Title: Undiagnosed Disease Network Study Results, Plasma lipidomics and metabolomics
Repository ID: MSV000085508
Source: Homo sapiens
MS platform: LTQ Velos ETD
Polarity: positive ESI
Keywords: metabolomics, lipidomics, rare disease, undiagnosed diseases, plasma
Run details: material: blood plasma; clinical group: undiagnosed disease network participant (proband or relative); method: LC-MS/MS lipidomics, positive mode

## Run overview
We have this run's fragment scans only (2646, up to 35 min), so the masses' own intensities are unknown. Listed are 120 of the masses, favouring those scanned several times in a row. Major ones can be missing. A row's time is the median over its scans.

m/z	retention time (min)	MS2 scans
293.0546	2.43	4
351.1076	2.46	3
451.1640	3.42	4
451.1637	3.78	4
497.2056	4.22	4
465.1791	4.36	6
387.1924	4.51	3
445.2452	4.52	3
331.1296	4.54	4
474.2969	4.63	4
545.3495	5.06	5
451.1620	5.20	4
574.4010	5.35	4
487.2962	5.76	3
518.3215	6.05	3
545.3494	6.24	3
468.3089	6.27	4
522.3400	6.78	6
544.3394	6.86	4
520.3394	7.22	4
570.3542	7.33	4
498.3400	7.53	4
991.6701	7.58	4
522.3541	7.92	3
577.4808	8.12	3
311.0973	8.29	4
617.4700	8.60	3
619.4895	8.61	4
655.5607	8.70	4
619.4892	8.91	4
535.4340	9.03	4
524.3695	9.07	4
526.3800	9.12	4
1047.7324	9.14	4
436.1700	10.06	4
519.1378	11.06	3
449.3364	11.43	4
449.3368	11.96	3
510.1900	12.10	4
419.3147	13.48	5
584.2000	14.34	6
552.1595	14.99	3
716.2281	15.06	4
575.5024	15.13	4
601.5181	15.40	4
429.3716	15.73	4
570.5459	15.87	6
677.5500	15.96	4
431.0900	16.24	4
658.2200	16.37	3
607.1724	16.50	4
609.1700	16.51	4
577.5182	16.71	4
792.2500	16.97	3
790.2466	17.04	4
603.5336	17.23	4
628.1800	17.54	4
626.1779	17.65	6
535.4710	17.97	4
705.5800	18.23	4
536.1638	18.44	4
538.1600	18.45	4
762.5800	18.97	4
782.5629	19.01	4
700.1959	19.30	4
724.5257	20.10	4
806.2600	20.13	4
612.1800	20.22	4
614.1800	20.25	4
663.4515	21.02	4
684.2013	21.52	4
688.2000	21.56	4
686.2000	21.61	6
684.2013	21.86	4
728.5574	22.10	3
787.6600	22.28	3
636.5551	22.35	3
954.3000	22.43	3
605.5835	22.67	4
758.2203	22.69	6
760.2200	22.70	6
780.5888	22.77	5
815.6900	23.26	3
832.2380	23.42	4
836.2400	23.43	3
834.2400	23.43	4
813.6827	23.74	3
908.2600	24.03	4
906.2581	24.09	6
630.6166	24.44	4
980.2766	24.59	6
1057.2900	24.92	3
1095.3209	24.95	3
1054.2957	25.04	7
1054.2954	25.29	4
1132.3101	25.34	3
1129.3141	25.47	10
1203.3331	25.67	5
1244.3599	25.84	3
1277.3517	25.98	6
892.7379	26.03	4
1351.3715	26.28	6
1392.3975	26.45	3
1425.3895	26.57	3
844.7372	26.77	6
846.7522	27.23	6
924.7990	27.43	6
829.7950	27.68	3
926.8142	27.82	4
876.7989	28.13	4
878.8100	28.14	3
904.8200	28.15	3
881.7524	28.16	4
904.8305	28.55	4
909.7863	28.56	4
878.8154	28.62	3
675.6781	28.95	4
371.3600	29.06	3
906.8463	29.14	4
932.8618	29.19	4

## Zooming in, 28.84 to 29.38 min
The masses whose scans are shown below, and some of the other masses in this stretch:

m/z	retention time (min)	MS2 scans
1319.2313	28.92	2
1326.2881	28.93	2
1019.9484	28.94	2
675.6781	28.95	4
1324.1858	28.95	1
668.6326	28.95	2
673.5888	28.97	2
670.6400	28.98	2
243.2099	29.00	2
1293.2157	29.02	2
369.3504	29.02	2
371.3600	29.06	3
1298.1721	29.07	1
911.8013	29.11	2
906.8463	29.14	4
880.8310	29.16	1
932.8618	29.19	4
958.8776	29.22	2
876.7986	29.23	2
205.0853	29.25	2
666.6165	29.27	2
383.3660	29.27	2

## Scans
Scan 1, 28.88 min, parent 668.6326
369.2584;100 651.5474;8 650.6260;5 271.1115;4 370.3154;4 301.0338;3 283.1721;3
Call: Tentative composition C45H82NO2+. A better scan would help confirm this. Some main peaks are unassigned, so the spectrum may be mixed.

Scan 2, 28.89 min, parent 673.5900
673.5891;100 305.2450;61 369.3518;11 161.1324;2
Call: Ion C45H78NaO2+, likely [M+Na]+ of C45H78O2; structure open. Likely class: Steroids and steroid derivatives.
Annotated peaks:
673.5891 C45H78NaO2+ (precursor)
369.3518 C27H45+
305.2450 C18H34NaO2+

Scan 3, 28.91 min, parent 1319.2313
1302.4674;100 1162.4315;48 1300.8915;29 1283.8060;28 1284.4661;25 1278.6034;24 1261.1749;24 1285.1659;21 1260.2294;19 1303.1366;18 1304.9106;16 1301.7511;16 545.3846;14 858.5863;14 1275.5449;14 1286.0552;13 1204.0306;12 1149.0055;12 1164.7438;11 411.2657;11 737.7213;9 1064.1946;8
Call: Tentative composition C90H160NO4+. This ion alone may not settle the call. Some main peaks are unassigned, so the spectrum may be mixed.

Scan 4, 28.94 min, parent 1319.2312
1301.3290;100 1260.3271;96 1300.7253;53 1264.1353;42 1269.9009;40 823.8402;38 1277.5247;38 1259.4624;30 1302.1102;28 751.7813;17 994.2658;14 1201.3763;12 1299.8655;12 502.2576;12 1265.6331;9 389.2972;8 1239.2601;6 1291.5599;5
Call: Tentative composition C90H160NO4+. This ion alone may not settle the call. Some main peaks are unassigned, so the spectrum may be mixed.

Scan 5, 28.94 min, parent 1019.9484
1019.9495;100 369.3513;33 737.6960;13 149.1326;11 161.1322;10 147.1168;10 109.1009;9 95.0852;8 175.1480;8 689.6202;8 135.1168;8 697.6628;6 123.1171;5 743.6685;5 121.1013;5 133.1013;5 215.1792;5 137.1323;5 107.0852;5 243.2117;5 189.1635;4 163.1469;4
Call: Ion C72H123O2+, likely [M+H]+ of C72H122O2; structure open. A better scan would help confirm this.
Possible structures for C72H122O2 [M+H]+ (probability):
0.25 CC(C)CCCC(C)C1CCC2C3CC=C4CC(CCCCCCCCC=CCCCCCCCC(=O)OC5CCC6(C)C(=CCC7C6CCC6(C)C(C(C)CCCC(C)C)CCC76)C5)CCC4(C)C3CCC12C
0.75 none of these
Annotated peaks:
1019.9495 C72H123O2+ (precursor)
743.6685 C52H87O2+
737.6960 C54H89+
697.6628 C51H85+
689.6202 C48H81O2+
369.3513 C27H45+
215.1792 C16H23+
189.1635 C14H21+
175.1480 C13H19+
161.1322 C12H17+
149.1326 C11H17+
147.1168 C11H15+
137.1323 C10H17+
135.1168 C10H15+
133.1013 C10H13+
123.1171 C9H15+
121.1013 C9H13+
109.1009 C8H13+
107.0852 C8H11+
95.0852 C7H11+

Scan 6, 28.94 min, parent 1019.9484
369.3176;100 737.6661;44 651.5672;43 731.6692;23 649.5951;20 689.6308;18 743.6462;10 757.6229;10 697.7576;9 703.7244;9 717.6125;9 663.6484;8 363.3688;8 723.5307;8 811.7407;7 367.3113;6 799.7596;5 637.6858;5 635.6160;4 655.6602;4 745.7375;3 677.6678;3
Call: Tentative composition C72H123O2+. A better scan would help confirm this.

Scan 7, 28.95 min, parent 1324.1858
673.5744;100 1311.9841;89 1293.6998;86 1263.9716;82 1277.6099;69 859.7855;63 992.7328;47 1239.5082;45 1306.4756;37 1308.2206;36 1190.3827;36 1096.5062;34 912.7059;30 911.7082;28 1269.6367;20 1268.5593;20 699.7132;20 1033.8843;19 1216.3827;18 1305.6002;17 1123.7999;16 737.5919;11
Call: Appears at about the same time as scan 2, and the two masses fit one molecule, C45H78O2, as [M+Na]+ there and [2M+Na]+ here. So this ion is probably C90H156NaO4+.

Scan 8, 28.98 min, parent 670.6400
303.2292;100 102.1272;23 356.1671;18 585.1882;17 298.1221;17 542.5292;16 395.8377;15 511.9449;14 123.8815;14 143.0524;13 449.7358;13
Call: Tentative composition C45H82NO2+. The selected precursor is its M+2 isotope peak.

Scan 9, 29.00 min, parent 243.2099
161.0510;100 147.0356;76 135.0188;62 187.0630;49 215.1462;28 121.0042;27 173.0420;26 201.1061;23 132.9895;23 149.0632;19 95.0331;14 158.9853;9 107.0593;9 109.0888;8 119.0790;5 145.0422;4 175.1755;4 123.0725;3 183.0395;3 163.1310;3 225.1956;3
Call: The ion is C18H27+. A better scan would help confirm this. Some main peaks are unassigned, so the spectrum may be mixed.

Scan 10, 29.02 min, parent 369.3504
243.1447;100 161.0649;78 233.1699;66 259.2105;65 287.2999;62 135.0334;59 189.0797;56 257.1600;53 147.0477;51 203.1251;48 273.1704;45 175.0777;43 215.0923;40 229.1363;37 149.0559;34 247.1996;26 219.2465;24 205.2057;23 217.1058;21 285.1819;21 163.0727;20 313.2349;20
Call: The ion is C27H45+. A better scan would help confirm this. Some main peaks are unassigned, so the spectrum may be mixed.

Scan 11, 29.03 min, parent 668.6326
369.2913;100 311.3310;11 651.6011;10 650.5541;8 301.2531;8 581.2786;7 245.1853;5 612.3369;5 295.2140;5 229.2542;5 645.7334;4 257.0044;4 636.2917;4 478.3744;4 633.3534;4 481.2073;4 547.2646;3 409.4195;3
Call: Elutes with scan 2, and the two masses fit one molecule, C45H78O2, as [M+Na]+ there and [M+NH4]+ here. That would make the ion C45H82NO2+.

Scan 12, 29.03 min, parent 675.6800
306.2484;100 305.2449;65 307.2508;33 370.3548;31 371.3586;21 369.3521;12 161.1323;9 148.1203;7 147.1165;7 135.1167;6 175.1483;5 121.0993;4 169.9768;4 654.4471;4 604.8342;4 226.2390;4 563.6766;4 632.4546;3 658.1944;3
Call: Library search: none. No confident formula. Small ions: 161.1323 C12H17+, 147.1165 C11H15+, 135.1167 C10H15+.

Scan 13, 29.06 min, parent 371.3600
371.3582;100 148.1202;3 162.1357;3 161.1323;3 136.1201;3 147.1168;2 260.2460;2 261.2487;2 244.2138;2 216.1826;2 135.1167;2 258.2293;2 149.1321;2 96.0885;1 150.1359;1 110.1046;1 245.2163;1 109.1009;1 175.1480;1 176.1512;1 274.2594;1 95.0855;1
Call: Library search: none. No confident formula. Small ions: 161.1323 C12H17+, 149.1321 C11H17+, 147.1168 C11H15+, 135.1167 C10H15+, 109.1009 C8H13+, 95.0855 C7H11+.

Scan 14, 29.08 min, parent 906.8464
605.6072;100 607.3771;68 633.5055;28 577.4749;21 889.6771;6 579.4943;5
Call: Tentative composition C57H112NO6+. Some main peaks are unassigned, so the spectrum may be mixed.

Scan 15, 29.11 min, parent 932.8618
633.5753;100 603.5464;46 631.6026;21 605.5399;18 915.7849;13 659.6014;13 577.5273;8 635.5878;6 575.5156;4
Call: The ion is C59H114NO6+.

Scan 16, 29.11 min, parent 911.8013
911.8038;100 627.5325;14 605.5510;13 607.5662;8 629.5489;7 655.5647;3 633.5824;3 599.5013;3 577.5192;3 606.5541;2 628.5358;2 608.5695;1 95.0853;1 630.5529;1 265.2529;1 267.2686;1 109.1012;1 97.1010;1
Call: Ion C57H108NaO6+, likely [M+Na]+ of C57H108O6; structure open. Likely class: Glycerolipids.
Annotated peaks:
911.8038 C57H108NaO6+ (precursor)
655.5647 C41H76NaO4+
633.5824 C41H77O4+
627.5325 C39H72NaO4+
607.5662 C39H75O4+
605.5510 C39H73O4+
599.5013 C37H68NaO4+
577.5192 C37H69O4+
267.2686 C18H35O+
265.2529 C18H33O+
109.1012 C8H13+
97.1010 C7H13+
95.0853 C7H11+

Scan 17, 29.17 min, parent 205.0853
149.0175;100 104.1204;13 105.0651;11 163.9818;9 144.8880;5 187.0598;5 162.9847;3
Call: The ion is C12H13O3+. A better scan would help confirm this. Some main peaks are unassigned, so the spectrum may be mixed.

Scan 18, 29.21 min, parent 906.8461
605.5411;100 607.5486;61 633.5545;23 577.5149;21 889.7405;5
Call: Comes out with scan 16, and together they fit one molecule, C57H108O6, as [M+Na]+ there and [M+NH4]+ here. That would make the ion C57H112NO6+.

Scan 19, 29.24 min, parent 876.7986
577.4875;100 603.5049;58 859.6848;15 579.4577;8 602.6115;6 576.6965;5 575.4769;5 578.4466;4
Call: Tentative composition C55H106NO6+.

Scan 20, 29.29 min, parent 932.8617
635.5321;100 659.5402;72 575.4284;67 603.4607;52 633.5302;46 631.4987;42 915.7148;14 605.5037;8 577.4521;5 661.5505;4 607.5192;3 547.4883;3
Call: Tentative composition C59H114NO6+. Some main peaks are unassigned, so the spectrum may be mixed.

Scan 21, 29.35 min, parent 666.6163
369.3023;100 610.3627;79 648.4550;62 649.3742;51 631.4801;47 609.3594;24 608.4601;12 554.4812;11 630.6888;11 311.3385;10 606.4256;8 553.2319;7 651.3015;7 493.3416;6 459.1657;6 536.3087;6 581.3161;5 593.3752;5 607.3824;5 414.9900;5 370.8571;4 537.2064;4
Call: Tentative composition C45H80NO2+. A better scan would help confirm this. Some main peaks are unassigned, so the spectrum may be mixed.

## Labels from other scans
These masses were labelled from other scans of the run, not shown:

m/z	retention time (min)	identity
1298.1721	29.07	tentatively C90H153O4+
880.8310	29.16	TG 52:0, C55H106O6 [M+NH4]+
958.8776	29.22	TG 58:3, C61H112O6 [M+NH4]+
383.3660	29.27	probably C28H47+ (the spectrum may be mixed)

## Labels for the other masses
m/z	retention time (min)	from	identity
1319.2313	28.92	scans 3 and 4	tentatively C90H160NO4+ (the spectrum may be mixed)
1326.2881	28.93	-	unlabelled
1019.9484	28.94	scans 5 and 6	probably C72H122O2 [M+H]+
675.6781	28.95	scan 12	unlabelled
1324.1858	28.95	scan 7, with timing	probably [2M+Na]+ of the molecule that gives 673.5888 (C45H78O2)
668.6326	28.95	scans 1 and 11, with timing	probably [M+NH4]+ of the molecule that gives 673.5888 (C45H78O2)
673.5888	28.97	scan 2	probably C45H78O2 [M+Na]+
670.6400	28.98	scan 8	perhaps an isotope peak of C45H82NO2+
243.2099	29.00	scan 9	probably C18H27+ (the spectrum may be mixed)
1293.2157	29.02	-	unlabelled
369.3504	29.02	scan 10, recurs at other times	probably C27H45+ (the spectrum may be mixed) (perhaps background, or a peak's tail)
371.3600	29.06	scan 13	unlabelled
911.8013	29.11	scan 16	probably C57H108O6 [M+Na]+
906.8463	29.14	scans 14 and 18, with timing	probably [M+NH4]+ of the molecule that gives 911.8013 (C57H108O6)
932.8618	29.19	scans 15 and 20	probably C59H114NO6+
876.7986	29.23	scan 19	tentatively C55H106NO6+
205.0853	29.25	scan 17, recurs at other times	probably C12H13O3+ (the spectrum may be mixed) (perhaps background, or a peak's tail)
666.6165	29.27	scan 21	tentatively C45H80NO2+ (the spectrum may be mixed)

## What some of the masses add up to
- At 28.97 min, 3 masses probably come from one molecule, C45H78O2: 673.5888 [M+Na]+, 668.6326 [M+NH4]+ and 1324.1858 [2M+Na]+.
- At 29.11 min, 2 masses probably come from one molecule, C57H108O6: 911.8013 [M+Na]+ and 906.8463 [M+NH4]+.